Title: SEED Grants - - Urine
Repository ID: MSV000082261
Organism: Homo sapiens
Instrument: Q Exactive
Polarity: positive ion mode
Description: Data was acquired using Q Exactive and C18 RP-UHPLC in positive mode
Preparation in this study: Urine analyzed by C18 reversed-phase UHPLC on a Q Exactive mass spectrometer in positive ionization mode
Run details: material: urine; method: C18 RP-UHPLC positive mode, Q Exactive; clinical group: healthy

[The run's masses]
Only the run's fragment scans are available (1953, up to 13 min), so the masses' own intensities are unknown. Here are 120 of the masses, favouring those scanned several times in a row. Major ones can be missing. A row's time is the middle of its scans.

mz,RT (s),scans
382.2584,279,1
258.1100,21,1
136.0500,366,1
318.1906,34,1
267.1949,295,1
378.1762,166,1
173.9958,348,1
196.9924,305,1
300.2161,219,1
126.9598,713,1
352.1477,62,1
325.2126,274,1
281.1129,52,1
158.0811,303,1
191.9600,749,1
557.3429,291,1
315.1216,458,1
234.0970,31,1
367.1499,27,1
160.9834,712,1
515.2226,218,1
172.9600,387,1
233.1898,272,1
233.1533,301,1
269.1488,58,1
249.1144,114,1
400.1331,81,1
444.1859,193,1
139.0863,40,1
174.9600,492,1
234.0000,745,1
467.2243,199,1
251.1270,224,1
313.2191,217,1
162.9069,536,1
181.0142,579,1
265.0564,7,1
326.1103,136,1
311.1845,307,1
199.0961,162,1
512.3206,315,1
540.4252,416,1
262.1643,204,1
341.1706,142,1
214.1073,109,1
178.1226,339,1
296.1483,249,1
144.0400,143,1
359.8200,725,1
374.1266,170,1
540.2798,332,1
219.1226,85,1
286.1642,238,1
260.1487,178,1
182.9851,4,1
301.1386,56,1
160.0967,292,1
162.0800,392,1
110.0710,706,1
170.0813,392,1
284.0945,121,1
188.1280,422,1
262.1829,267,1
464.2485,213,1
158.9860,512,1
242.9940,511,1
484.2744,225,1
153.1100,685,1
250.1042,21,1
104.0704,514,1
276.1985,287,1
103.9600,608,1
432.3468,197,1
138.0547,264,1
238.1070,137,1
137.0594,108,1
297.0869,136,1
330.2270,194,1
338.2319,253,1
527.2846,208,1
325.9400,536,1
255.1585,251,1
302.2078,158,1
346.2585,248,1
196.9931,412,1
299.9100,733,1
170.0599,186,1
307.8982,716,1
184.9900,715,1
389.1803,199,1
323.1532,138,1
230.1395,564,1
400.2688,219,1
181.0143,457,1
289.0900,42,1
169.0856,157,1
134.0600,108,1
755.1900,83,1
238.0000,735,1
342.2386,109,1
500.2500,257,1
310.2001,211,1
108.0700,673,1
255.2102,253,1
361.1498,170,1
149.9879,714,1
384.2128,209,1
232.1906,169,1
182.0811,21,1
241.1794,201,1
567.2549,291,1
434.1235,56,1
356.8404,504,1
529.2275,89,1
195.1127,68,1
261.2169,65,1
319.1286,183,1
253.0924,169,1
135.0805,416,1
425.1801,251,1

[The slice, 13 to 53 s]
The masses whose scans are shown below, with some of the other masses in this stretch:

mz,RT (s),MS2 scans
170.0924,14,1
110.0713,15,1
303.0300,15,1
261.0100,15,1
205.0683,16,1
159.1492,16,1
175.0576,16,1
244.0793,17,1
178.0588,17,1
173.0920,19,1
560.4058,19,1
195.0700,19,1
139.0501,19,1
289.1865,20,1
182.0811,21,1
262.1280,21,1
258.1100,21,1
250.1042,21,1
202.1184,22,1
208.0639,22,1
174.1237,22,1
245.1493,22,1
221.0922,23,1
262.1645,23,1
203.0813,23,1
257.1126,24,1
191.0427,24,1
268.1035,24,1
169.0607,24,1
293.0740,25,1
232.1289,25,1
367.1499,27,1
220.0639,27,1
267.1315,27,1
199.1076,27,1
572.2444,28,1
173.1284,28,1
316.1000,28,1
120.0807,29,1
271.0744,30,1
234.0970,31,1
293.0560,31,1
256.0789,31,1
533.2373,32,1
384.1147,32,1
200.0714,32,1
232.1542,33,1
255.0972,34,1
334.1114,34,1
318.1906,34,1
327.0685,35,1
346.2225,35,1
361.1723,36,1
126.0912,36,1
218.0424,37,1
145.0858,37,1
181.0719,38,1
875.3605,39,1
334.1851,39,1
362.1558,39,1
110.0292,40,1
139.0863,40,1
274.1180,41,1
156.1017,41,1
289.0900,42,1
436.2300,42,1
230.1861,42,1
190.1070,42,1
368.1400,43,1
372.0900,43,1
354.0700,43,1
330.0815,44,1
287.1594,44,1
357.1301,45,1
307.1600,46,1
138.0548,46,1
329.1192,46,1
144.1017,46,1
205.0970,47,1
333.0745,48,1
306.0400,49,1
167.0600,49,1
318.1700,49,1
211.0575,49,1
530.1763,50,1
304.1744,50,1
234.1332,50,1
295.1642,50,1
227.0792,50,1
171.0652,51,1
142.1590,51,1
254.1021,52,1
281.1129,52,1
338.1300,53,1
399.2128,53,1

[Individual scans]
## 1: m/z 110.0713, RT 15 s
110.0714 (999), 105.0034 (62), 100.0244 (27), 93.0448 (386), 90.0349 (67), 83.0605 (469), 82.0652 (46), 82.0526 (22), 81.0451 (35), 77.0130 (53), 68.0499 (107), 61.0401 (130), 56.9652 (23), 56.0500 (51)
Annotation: Likely formula C5H7N3 ([M+H]+, ion C5H8N3+). Estimated probability 0.87.
Chance of each structure for C5H7N3 [M+H]+:
- 2-(1H-imidazol-5-yl)ethenamine, NC=Cc1cnc[nH]1: 0.06
- 3,4-diaminopyridine, N=c1cc[nH]cc1N: 0.04
- none of these: 0.90
Annotated peaks:
- 110.0714 C5H8N3+ (precursor)
- 93.0448 C5H5N2+ (NH3 lost)
- 83.0605 C4H7N2+ (HCN lost)
- 81.0451 C4H5N2+ (CH3N lost)
- 68.0499 C4H6N+ (CH2N2 lost)
- 56.0500 C3H6N+ (C2H2N2 lost)

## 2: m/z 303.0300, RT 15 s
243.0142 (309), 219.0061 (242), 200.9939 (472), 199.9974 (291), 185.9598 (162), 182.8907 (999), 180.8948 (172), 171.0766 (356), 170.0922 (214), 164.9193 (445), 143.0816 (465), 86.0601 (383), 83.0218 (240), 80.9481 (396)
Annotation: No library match. Formula: undetermined. By mass alone: 86.0601 C4H8NO+.

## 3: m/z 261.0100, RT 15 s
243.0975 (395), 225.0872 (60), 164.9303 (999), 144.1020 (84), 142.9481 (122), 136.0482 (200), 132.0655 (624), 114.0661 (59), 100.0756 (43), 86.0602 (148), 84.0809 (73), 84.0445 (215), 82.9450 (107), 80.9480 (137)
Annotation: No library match. Formula: undetermined. Losses from the precursor: C6H12O6 to 80.9480.

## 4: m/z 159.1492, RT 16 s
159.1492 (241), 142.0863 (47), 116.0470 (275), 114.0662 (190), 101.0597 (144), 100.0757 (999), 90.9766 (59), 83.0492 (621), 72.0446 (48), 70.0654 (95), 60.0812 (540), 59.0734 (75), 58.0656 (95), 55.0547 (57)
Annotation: Composition C8H19N2O+; not identified further. Estimated probability 1.00.
Chance of each structure for C8H19N2O [M]+:
- CC(CC(N)=O)C[N+](C)(C)C (in silico): 0.12
- (5-amino-5-oxopentyl)-trimethylazanium, C[N+](C)(C)CCCCC(N)=O: 0.08
- (5-amino-5-oxopentan-2-yl)-trimethylazanium, CC(CCC(N)=O)[N+](C)(C)C: 0.06
- none of these: 0.74
Annotated peaks:
- 159.1492 C8H19N2O+ (precursor)
- 100.0757 C5H10NO+ (C3H9N lost)
- 83.0492 C5H7O+
- 72.0446 C3H6NO+ (C5H13N lost)
- 70.0654 C4H8N+ (C4H11NO lost)
- 60.0812 C3H10N+ (C5H9NO lost)
- 58.0656 C3H8N+
- 55.0547 C4H7+

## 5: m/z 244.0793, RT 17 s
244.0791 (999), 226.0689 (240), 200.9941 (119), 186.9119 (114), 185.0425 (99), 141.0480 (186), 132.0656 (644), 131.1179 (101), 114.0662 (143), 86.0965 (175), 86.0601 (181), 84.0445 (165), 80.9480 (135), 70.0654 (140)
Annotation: Likely formula C8H15NO6 ([M+Na]+, ion C8H15NNaO6+). Estimated probability 0.92.
Chance of each structure for C8H15NO6 [M+Na]+:
- N-acetylglucosamine, CC(=O)NC1C(O)OC(CO)C(O)C1O: 0.06
- N-Acetyl-D-Mannosamine, CC(=O)NC(C=O)C(O)C(O)C(O)CO: 0.06
- 2-amino-5-(1,3-dihydroxypropan-2-yloxy)-5-oxopentanoic acid, NC(CCC(=O)OC(CO)CO)C(=O)O: 0.03
- none of these: 0.85
Annotated peaks:
- 244.0791 C8H15NNaO6+ (precursor)
- 226.0689 C8H13NNaO5+ (H2O lost)
- 185.0425 C6H10NaO5+ (C2H5NO lost)
- 132.0656 C5H10NO3+
- 86.0965 C5H12N+
- 86.0601 C4H8NO+
- 84.0445 C4H6NO+
- 70.0654 C4H8N+

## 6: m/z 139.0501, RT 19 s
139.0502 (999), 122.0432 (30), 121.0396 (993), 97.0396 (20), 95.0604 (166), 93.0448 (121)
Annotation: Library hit: Urocanic acid; C6H6N2O2; [M+H]+; n1c[nH]cc1C=CC(=O)O. Belongs to Azoles.
Annotated peaks:
- 139.0502 C6H7N2O2+ (precursor)
- 121.0396 C6H5N2O+ (H2O lost)
- 97.0396 C4H5N2O+ (C2H2O lost)
- 95.0604 C5H7N2+ (CO2 lost)
- 93.0448 C5H5N2+ (CH2O2 lost)

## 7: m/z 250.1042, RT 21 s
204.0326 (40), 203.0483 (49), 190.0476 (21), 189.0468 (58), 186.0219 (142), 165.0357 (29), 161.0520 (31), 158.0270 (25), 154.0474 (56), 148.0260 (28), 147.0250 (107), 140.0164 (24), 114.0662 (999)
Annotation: Composition C11H17NNaO4+; not identified further. This ion alone may not settle the call.

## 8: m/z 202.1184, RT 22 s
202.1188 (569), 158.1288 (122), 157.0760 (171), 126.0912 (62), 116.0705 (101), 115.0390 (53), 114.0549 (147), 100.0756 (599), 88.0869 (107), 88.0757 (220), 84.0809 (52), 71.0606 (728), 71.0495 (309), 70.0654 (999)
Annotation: Composition C8H16N3O3+; not identified further. Estimated probability 1.00.
Chance of each structure for C8H15N3O3 [M+H]+:
- 5-(3,3'-dimethylguanidino)-2-oxopentanoate, CN=C(NC)NCCCC(=O)C(=O)O: 0.26
- 2-Oxo-5-(3,3-dimethylguanidine-1-yl)pentanoic acid, CN(C)C(N)=NCCCC(=O)C(=O)O: 0.16
- none of these: 0.58
Annotated peaks:
- 202.1188 C8H16N3O3+ (precursor)
- 158.1288 C7H16N3O+ (CO2 lost)
- 126.0912 C7H12NO+ (CH4N2O2 lost)
- 116.0705 C5H10NO2+ (C3H6N2O lost)
- 115.0390 C5H7O3+ (C3H9N3 lost)
- 114.0549 C5H8NO2+ (C3H8N2O lost)
- 100.0756 C5H10NO+
- 88.0869 C3H10N3+
- 88.0757 C4H10NO+
- 84.0809 C5H10N+
- 71.0606 C3H7N2+
- 71.0495 C4H7O+
- 70.0654 C4H8N+

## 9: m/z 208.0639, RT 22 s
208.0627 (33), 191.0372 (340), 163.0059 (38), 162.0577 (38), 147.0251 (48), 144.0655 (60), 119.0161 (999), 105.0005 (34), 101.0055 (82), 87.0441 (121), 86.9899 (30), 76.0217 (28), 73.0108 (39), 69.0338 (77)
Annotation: Composition C7H14NO4S+; not identified further. Estimated probability 1.00. Likely class: Carboxylic acids and derivatives.
Annotated peaks:
- 208.0627 C7H14NO4S+ (precursor)
- 191.0372 C7H11O4S+ (NH3 lost)
- 144.0655 C6H10NO3+ (CH4OS lost)
- 119.0161 C4H7O2S+ (C3H7NO2 lost)
- 101.0055 C4H5OS+
- 87.0441 C4H7O2+
- 69.0338 C4H5O+

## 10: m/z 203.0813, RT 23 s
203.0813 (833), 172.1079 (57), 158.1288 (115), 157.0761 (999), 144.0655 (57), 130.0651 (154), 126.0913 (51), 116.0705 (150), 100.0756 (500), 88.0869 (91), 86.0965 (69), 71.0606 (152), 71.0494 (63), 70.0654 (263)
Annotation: Composition C11H11N2O2+; not identified further. Estimated probability 0.99.
Annotated peaks:
- 203.0813 C11H11N2O2+ (precursor)
- 157.0761 C10H9N2+ (CH2O2 lost)
- 130.0651 C9H8N+ (C2H3NO2 lost)
- 71.0606 C3H7N2+
- 71.0494 C4H7O+

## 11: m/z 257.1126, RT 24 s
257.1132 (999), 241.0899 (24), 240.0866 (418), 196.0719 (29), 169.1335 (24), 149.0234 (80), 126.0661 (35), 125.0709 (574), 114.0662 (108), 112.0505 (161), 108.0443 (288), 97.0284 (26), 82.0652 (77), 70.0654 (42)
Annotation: Likely formula C11H16N2O5 ([M+H]+, ion C11H17N2O5+). Estimated probability 0.81.
Chance of each structure for C11H16N2O5 [M+H]+:
- 1-(beta-Ribofuranosyl)-1,4-dihydronicotinamide, NC(=O)C1=CN(C2OC(CO)C(O)C2O)C=CC1: 0.45
- none of these: 0.55
Annotated peaks:
- 257.1132 C11H17N2O5+ (precursor)
- 240.0866 C11H14NO5+ (NH3 lost)
- 169.1335 C9H17N2O+ (C2O4 lost)
- 149.0234 C8H5O3+
- 125.0709 C6H9N2O+
- 108.0443 C6H6NO+
- 97.0284 C5H5O2+
- 82.0652 C5H8N+
- 70.0654 C4H8N+

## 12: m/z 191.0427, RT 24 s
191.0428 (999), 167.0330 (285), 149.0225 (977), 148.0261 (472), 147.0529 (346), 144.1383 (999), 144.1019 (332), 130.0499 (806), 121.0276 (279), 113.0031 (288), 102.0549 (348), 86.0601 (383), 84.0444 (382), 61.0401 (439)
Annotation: Composition C7H8N2NaO3+; not identified further. This ion alone may not settle the call.

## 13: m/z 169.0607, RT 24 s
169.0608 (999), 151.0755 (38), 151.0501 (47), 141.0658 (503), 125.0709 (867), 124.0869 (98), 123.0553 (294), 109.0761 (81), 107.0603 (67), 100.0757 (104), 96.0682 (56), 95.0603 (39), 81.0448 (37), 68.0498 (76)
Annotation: Likely formula C7H8N2O3 ([M+H]+, ion C7H9N2O3+). Estimated probability 0.97. Likely class: Diazines.
Annotated peaks:
- 169.0608 C7H9N2O3+ (precursor)
- 151.0501 C7H7N2O2+ (H2O lost)
- 141.0658 C6H9N2O2+ (CO lost)
- 125.0709 C6H9N2O+ (CO2 lost)
- 123.0553 C6H7N2O+ (CH2O2 lost)
- 107.0603 C6H7N2+ (CH2O3 lost)
- 95.0603 C5H7N2+ (C2H2O3 lost)
- 81.0448 C4H5N2+ (C3H4O3 lost)
- 68.0498 C4H6N+

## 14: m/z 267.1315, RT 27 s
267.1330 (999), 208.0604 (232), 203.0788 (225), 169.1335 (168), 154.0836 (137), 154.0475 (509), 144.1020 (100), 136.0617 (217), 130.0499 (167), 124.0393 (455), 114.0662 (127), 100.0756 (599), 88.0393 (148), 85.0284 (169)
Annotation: Likely formula C11H20N2O4 ([M+Na]+, ion C11H20N2NaO4+). Estimated probability 0.92. Likely class: Carboxylic acids and derivatives.
Annotated peaks:
- 267.1330 C11H20N2NaO4+ (precursor)
- 169.1335 C9H17N2O+ (C2H3NaO3 lost)
- 154.0836 C6H13NNaO2+
- 154.0475 C5H9NNaO3+
- 144.1020 C7H14NO2+
- 130.0499 C5H8NO3+
- 124.0393 C6H6NO2+
- 100.0756 C5H10NO+
- 88.0393 C3H6NO2+
- 85.0284 C4H5O2+

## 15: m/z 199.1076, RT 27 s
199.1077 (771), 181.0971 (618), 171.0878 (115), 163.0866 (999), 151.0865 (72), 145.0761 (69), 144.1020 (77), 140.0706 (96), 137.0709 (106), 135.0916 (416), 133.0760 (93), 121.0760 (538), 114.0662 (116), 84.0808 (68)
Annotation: Likely formula C9H14N2O3 ([M+H]+, ion C9H15N2O3+). Estimated probability 0.97. Likely class: Diazines.
Chance of each structure for C9H14N2O3 [M+H]+:
- 2-Methyl-3-(2',3',4'-trihydroxybutyl)pyrazine, Cc1nccnc1CC(O)C(O)CO: 0.26
- 4-(6-methylpyrazin-2-yl)butane-1,2,3-triol, Cc1cncc(CC(O)C(O)CO)n1: 0.22
- none of these: 0.52
Annotated peaks:
- 199.1077 C9H15N2O3+ (precursor)
- 181.0971 C9H13N2O2+ (H2O lost)
- 163.0866 C9H11N2O+ (2 H2O lost)
- 151.0865 C8H11N2O+ (CH4O2 lost)
- 145.0761 C9H9N2+ (3 H2O lost)
- 144.1020 C7H14NO2+ (C2HNO lost)
- 140.0706 C7H10NO2+ (C2H5NO lost)
- 137.0709 C7H9N2O+ (C2H6O2 lost)
- 135.0916 C8H11N2+ (CH2O2 + H2O lost)
- 133.0760 C8H9N2+
- 121.0760 C7H9N2+ (C2H6O3 lost)
- 84.0808 C5H10N+

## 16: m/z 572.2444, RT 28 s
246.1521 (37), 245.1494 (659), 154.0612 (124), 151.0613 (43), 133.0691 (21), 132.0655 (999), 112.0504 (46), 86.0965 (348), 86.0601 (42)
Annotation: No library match. Formula: undetermined. By mass alone: 132.0655 C5H10NO3+, 86.0965 C5H12N+.

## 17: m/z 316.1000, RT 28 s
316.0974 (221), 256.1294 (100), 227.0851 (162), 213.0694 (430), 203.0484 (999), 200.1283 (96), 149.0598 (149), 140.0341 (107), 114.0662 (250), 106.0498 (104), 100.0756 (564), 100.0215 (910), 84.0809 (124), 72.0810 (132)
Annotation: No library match. Candidate ion formulas, none certain: C17H18NO3S+ 0.77. The first would be C17H17NO3S as [M+H]+. Assuming C17H18NO3S+: assigned product ions: 213.0694 C17H9+, 149.0598 C9H9O2+, 140.0341 C6H6NO3+, 106.0498 C3H8NO3+, 100.0756 C5H10NO+, 100.0215 C4H6NS+, 84.0809 C5H10N+, 72.0810 C4H10N+.

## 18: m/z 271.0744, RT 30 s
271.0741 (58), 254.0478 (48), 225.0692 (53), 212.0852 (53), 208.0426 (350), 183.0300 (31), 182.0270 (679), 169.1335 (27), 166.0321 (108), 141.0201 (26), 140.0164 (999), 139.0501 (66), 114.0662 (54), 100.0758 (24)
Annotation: [M+H]+ of C11H14N2O4S, probably 3-(Cystein-S-yl)paracetamol, CC(=O)Nc1ccc(O)c(SCC(N)C(=O)O)c1. Estimated probability 0.76. Likely class: Carboxylic acids and derivatives.
Chance of each structure for C11H14N2O4S [M+H]+:
- 3-(Cystein-S-yl)paracetamol, CC(=O)Nc1ccc(O)c(SCC(N)C(=O)O)c1: 0.76
- none of these: 0.24
Annotated peaks:
- 271.0741 C11H15N2O4S+ (precursor)
- 254.0478 C11H12NO4S+ (NH3 lost)
- 225.0692 C10H13N2O2S+ (CH2O2 lost)
- 208.0426 C10H10NO2S+ (CH5NO2 lost)
- 182.0270 C8H8NO2S+ (C3H7NO2 lost)
- 166.0321 C8H8NOS+
- 140.0164 C6H6NOS+
- 139.0501 C6H7N2O2+

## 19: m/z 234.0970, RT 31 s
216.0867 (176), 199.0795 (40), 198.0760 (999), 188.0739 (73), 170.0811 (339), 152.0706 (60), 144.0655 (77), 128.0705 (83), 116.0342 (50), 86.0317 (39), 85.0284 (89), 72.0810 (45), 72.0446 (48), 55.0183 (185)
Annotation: Likely formula C9H15NO6 ([M+H]+, ion C9H16NO6+). Estimated probability 0.98. Likely class: Carboxylic acids and derivatives.
Chance of each structure for C9H15NO6 [M+H]+:
- CC(C)(C(=O)O)C(O)C(=O)NCCC(=O)O: 0.50
- none of these: 0.50
Annotated peaks:
- 216.0867 C9H14NO5+ (H2O lost)
- 198.0760 C9H12NO4+ (2 H2O lost)
- 170.0811 C8H12NO3+ (CH2O2 + H2O lost)
- 152.0706 C8H10NO2+
- 144.0655 C6H10NO3+ (C3H6O3 lost)
- 128.0705 C6H10NO2+
- 116.0342 C4H6NO3+
- 85.0284 C4H5O2+
- 72.0810 C4H10N+
- 72.0446 C3H6NO+
- 55.0183 C3H3O+

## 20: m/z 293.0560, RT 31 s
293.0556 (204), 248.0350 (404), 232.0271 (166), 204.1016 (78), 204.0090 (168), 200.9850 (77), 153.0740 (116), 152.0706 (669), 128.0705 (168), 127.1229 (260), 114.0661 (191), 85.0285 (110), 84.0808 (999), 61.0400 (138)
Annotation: Comes out with scan 18, and together they fit one molecule, C11H14N2O4S, as [M+H]+ there and [M+Na]+ here. [M+Na]+ of C11H14N2O4S, probably 3-(Cystein-S-yl)paracetamol, CC(=O)Nc1ccc(O)c(SCC(N)C(=O)O)c1. Estimated probability 0.72. Likely class: Carboxylic acids and derivatives. This ion alone may not settle the call.
Annotated peaks:
- 293.0556 C11H14N2NaO4S+ (precursor)
- 248.0350 C10H11NNaO3S+ (CH3NO lost)
- 232.0271 C9H9N2NaO2S+•
- 204.0090 C8H7NNaO2S+ (C3H7NO2 lost)
- 152.0706 C8H10NO2+
- 128.0705 C6H10NO2+
- 85.0285 C4H5O2+
- 84.0808 C5H10N+

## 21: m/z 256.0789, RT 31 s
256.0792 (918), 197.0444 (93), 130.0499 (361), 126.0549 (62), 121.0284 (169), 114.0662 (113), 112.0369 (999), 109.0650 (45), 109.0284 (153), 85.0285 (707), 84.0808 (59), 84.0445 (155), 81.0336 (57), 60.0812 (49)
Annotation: Elutes with scan 19, and together they fit one molecule, C9H15NO6, as [M+H]+ there and [M+Na]+ here. That would make the ion C9H15NNaO6+.
Annotated peaks:
- 256.0792 C9H15NNaO6+ (precursor)
- 197.0444 C9H9O5+
- 130.0499 C5H8NO3+
- 126.0549 C6H8NO2+
- 121.0284 C7H5O2+
- 112.0369 C3H7NNaO2+
- 109.0650 C7H9O+
- 109.0284 C6H5O2+
- 85.0285 C4H5O2+
- 84.0808 C5H10N+
- 84.0445 C4H6NO+
- 81.0336 C5H5O+
- 60.0812 C3H10N+

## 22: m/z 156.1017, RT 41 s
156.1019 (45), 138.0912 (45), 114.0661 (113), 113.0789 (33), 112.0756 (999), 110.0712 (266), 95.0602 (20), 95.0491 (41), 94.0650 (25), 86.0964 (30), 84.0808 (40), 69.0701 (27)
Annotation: Likely formula C8H13NO2 ([M+H]+, ion C8H14NO2+). Estimated probability 0.74.
Annotated peaks:
- 156.1019 C8H14NO2+ (precursor)
- 138.0912 C8H12NO+ (H2O lost)
- 112.0756 C6H10NO+ (C2H4O lost)
- 95.0491 C6H7O+ (C2H7NO lost)

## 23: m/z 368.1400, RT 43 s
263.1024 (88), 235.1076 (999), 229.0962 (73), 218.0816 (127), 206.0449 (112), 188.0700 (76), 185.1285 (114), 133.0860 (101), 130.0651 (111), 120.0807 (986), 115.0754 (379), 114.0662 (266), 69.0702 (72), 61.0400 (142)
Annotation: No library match. Formula: undetermined. By mass alone: 133.0860 C6H13O3+, 130.0651 C9H8N+, 120.0807 C8H10N+, 115.0754 C6H11O2+, 114.0662 C4H8N3O+, 69.0702 C5H9+.

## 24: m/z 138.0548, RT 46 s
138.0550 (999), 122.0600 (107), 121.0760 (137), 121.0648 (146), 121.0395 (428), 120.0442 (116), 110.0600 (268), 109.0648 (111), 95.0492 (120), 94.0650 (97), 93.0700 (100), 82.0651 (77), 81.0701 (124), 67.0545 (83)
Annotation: Composition C7H8NO2+; not identified further.

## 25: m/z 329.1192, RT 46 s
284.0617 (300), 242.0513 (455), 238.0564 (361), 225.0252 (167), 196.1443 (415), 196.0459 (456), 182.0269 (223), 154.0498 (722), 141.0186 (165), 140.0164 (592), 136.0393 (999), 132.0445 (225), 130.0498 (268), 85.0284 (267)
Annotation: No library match. Candidate ion formulas, none certain: C11H25N2O5S2+ 0.24. Losses from the precursor: C2H7N to 284.0617, C3H9NO2 to 238.0564. By mass alone: 130.0498 C5H8NO3+, 85.0284 C4H5O2+.

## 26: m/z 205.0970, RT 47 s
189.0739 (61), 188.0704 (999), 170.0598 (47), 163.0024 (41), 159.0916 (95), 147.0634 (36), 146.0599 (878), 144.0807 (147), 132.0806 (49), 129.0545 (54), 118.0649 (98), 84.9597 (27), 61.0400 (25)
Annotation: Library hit: Tryptophan; C11H12N2O2; [M+H]+; NC(Cc1c[nH]c2ccccc12)C(=O)O. Ambiguous: O=C(O)CNCc1c[nH]c2ccccc12 fits too. (Organoheterocyclic compounds / Indoles and derivatives).
Annotated peaks:
- 188.0704 C11H10NO2+ (NH3 lost)
- 170.0598 C11H8NO+ (H2O + NH3 lost)
- 159.0916 C10H11N2+ (CH2O2 lost)
- 146.0599 C9H8NO+ (C2H5NO lost)
- 144.0807 C10H10N+ (CH3NO2 lost)
- 132.0806 C9H10N+ (C2H3NO2 lost)
- 118.0649 C8H8N+ (C3H5NO2 lost)

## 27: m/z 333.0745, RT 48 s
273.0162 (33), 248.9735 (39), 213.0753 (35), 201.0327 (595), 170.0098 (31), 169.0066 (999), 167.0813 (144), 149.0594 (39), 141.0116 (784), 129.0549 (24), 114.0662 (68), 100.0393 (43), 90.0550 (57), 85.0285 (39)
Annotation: Tentatively COC(=O)Cc1cn(C2OC(CO)C(O)C2O)c(=S)[nH]c1=O or a related isomer (C12H16N2O7S, [M+H]+). Estimated probability 0.51. Likely class: Pyrimidine nucleosides.
Chance of each structure:
- COC(=O)Cc1cn(C2OC(CO)C(O)C2O)c(=S)[nH]c1=O as [M+H]+: 0.38
- COC(=O)Cc1cn(C2OC(CO)C(O)C2O)c(=O)[nH]c1=S as [M+H]+: 0.07
- COC(=O)CSc1[nH]c(=O)cc[n+]1C1OC(CO)C(O)C1O as [M+H]+: 0.04
- none of these: 0.51
Annotated peaks:
- 201.0327 C7H9N2O3S+
- 169.0066 C6H5N2O2S+
- 167.0813 C8H11N2O2+
- 141.0116 C5H5N2OS+
- 100.0393 C4H6NO2+
- 90.0550 C3H8NO2+

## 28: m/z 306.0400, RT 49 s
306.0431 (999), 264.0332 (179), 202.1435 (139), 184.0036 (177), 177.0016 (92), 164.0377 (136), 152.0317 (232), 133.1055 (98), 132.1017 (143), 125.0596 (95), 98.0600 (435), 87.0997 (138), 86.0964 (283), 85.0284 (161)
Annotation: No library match. Formula: undetermined. By mass alone: 125.0596 C7H9O2+, 98.0600 C5H8NO+, 86.0964 C5H12N+, 85.0284 C4H5O2+.

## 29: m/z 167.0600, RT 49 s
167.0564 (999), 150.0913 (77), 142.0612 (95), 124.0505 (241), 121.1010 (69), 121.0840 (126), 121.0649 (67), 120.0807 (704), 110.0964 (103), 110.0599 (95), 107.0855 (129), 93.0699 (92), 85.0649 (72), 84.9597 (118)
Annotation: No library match. Formula: undetermined. By mass alone: 85.0649 C5H9O+.

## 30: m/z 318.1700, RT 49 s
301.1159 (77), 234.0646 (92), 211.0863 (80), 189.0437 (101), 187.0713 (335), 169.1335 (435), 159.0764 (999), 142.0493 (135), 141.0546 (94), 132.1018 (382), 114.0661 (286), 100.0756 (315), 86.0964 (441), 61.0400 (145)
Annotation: Best ion formula, uncertain: C18H24NO4+. This scan alone may not settle the call. Much of the strong signal is not assigned to this ion.

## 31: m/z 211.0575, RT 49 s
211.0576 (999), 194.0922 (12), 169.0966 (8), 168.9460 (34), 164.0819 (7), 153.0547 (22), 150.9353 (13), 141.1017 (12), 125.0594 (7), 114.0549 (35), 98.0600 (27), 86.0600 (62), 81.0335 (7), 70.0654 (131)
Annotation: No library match. Formula: undetermined. By mass alone: 81.0335 C5H5O+.

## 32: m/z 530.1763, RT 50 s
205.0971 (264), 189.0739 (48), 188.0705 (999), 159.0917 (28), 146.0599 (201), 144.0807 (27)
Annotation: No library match. Candidate ion formulas, none certain: C25H28N3O10+ 0.09.

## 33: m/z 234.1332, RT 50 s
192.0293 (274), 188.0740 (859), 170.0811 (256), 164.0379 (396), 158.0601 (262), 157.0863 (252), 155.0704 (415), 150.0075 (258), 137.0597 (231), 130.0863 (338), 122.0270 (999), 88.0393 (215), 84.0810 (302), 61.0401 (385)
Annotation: Composition C10H20NO5+; not identified further. This scan alone may not settle the call. Much of the strong signal is not assigned to this ion.

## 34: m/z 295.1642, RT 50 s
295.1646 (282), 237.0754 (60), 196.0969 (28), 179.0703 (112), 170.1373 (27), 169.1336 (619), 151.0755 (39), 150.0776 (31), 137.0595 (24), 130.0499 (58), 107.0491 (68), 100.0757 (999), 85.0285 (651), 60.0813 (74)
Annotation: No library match. Candidate ion formulas, none certain: C15H23N2O4+ 0.51. The first would be C15H22N2O4 as [M+H]+. Assuming C15H23N2O4+: fragments: 179.0703 C10H11O3+, 169.1336 C9H17N2O+, 130.0499 C5H8NO3+, 107.0491 C7H7O+, 100.0757 C5H10NO+, 85.0285 C4H5O2+, 60.0813 C3H10N+.

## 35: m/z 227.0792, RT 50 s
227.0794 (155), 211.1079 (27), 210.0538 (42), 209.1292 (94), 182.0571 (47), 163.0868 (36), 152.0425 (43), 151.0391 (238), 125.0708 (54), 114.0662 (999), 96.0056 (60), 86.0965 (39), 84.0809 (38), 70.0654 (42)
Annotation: Elutes with scan 26, and together they fit one molecule, C11H12N2O2, as [M+H]+ there and [M+Na]+ here. The ion is then C11H12N2NaO2+.

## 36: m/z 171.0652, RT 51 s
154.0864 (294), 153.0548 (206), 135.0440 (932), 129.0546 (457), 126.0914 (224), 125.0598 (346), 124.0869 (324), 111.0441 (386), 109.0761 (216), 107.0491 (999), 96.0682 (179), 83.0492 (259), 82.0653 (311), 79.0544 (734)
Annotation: Tentatively 3,4-dihydroxyphenylglycol, OCC(O)c1ccc(O)c(O)c1 (C8H10O4, [M+H]+). Estimated probability 0.60.
Chance of each structure for C8H10O4 [M+H]+:
- 3,4-dihydroxyphenylglycol, OCC(O)c1ccc(O)c(O)c1: 0.60
- 1,6-Dihydroxy-4-methylcyclohexa-2,4-diene-1-carboxylic acid, CC1=CC(O)C(O)(C(=O)O)C=C1: 0.08
- 1,6-dihydroxy-2-methylcyclohexa-2,4-dienecarboxylic acid, CC1=CC=CC(O)C1(O)C(=O)O: 0.04
- none of these: 0.28
Annotated peaks:
- 153.0548 C8H9O3+ (H2O lost)
- 135.0440 C8H7O2+ (2 H2O lost)
- 129.0546 C6H9O3+ (C2H2O lost)
- 125.0598 C7H9O2+ (CH2O2 lost)
- 111.0441 C6H7O2+ (C2H4O2 lost)
- 107.0491 C7H7O+ (CH2O2 + H2O lost)
- 83.0492 C5H7O+ (C3H4O3 lost)
- 79.0544 C6H7+ (C2H4O4 lost)

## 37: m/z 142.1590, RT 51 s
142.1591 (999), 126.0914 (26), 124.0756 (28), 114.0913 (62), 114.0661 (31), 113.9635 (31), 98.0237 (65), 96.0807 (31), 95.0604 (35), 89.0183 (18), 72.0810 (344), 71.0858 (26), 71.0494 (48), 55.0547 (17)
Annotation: Best ion formula, uncertain: C9H20N+. Estimated probability 0.78.
Annotated peaks:
- 142.1591 C9H20N+ (precursor)
- 72.0810 C4H10N+ (C5H10 lost)
- 71.0858 C5H11+ (C4H9N lost)
- 55.0547 C4H7+ (C5H13N lost)

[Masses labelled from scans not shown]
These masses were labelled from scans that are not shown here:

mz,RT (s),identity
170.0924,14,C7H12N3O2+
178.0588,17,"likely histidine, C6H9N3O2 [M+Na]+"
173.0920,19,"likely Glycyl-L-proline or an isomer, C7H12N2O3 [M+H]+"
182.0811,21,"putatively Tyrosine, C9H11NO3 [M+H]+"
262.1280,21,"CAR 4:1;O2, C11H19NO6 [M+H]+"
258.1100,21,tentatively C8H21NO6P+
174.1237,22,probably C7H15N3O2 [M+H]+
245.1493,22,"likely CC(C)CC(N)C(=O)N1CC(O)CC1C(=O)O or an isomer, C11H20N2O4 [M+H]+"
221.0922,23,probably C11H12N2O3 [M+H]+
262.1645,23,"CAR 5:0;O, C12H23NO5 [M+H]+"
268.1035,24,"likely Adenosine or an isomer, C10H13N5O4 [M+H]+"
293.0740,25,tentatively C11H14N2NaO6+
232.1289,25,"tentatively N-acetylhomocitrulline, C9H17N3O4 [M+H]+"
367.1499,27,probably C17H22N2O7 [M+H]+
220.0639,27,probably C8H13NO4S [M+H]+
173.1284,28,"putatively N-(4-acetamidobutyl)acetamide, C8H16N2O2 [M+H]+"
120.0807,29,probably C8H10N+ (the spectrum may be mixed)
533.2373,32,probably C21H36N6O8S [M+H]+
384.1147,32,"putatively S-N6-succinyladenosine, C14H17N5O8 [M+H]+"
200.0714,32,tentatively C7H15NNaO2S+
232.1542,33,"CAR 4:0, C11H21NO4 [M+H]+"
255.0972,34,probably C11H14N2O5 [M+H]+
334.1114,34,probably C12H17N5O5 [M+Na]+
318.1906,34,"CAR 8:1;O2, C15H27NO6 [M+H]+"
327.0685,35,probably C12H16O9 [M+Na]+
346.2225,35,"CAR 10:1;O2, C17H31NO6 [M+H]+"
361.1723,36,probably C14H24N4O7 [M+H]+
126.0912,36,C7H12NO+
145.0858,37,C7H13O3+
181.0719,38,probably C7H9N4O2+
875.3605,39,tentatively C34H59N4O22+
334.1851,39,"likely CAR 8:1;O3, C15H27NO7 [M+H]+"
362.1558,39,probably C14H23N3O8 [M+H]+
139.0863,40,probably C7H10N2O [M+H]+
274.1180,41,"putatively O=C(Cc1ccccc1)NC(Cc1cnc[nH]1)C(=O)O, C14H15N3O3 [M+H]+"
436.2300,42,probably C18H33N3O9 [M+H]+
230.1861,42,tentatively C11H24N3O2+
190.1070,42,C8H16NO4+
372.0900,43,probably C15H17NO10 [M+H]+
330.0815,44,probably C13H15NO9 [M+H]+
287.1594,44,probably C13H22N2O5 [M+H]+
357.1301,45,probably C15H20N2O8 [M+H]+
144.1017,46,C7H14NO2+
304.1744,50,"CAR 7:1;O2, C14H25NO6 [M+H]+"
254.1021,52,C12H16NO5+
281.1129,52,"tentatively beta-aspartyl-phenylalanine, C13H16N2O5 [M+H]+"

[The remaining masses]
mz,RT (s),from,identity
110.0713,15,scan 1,probably C5H7N3 [M+H]+
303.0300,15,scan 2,unknown
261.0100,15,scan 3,unknown
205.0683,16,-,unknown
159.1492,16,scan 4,C8H19N2O+
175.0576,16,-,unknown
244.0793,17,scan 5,probably C8H15NO6 [M+Na]+
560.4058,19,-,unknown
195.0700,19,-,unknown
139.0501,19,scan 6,"putatively Urocanic acid, C6H6N2O2 [M+H]+"
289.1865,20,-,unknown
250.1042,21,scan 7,probably C11H17NNaO4+
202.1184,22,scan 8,C8H16N3O3+
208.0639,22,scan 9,C7H14NO4S+
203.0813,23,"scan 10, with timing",probably [M+H-H2O]+ of the molecule that gives 221.0922 (C11H12N2O3)
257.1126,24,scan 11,probably C11H16N2O5 [M+H]+
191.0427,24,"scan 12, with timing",probably [M+Na]+ of the molecule that gives 169.0607 (C7H8N2O3)
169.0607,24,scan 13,probably C7H8N2O3 [M+H]+
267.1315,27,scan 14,probably C11H20N2O4 [M+Na]+
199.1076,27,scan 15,probably C9H14N2O3 [M+H]+
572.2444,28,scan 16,unknown
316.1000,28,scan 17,unknown
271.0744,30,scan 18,"likely 3-(Cystein-S-yl)paracetamol, C11H14N2O4S [M+H]+"
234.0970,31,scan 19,probably C9H15NO6 [M+H]+
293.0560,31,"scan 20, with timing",probably [M+Na]+ of the molecule that gives 271.0744 (likely 3-(Cystein-S-yl)paracetamol)
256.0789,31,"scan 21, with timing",probably [M+Na]+ of the molecule that gives 234.0970 (C9H15NO6)
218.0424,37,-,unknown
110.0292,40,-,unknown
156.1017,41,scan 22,probably C8H13NO2 [M+H]+
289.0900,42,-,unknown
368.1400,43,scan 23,unknown
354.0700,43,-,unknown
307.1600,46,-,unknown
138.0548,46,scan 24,probably C7H8NO2+
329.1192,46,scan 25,unknown
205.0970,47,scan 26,"putatively Tryptophan or an isomer, C11H12N2O2 [M+H]+"
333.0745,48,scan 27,"tentatively COC(=O)Cc1cn(C2OC(CO)C(O)C2O)c(=S)[nH]c1=O or an isomer, C12H16N2O7S [M+H]+"
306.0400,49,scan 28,unknown
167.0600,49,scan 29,unknown
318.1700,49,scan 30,tentatively C18H24NO4+ (the spectrum may be mixed)
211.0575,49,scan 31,unknown
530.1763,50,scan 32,unknown
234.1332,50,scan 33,probably C10H20NO5+ (the spectrum may be mixed)
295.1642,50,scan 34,unknown
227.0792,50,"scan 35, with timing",probably [M+Na]+ of the molecule that gives 205.0970 (putatively Tryptophan or an isomer)
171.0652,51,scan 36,"tentatively 3,4-dihydroxyphenylglycol, C8H10O4 [M+H]+"
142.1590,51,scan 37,tentatively C9H20N+
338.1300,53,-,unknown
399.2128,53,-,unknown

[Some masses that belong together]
- At 23 s, 2 masses probably come from one molecule, C11H12N2O3: 221.0922 [M+H]+ and 203.0813 [M+H-H2O]+.
- At 24 s, 2 masses probably come from one molecule, C7H8N2O3: 169.0607 [M+H]+ and 191.0427 [M+Na]+.
- At 30 s, 2 masses probably come from one molecule, likely 3-(Cystein-S-yl)paracetamol (C11H14N2O4S): 271.0744 [M+H]+ and 293.0560 [M+Na]+.
- At 31 s, 2 masses probably come from one molecule, C9H15NO6: 234.0970 [M+H]+ and 256.0789 [M+Na]+.
- At 47 s, 2 masses probably come from one molecule, putatively Tryptophan or an isomer (C11H12N2O2): 205.0970 [M+H]+ and 227.0792 [M+Na]+.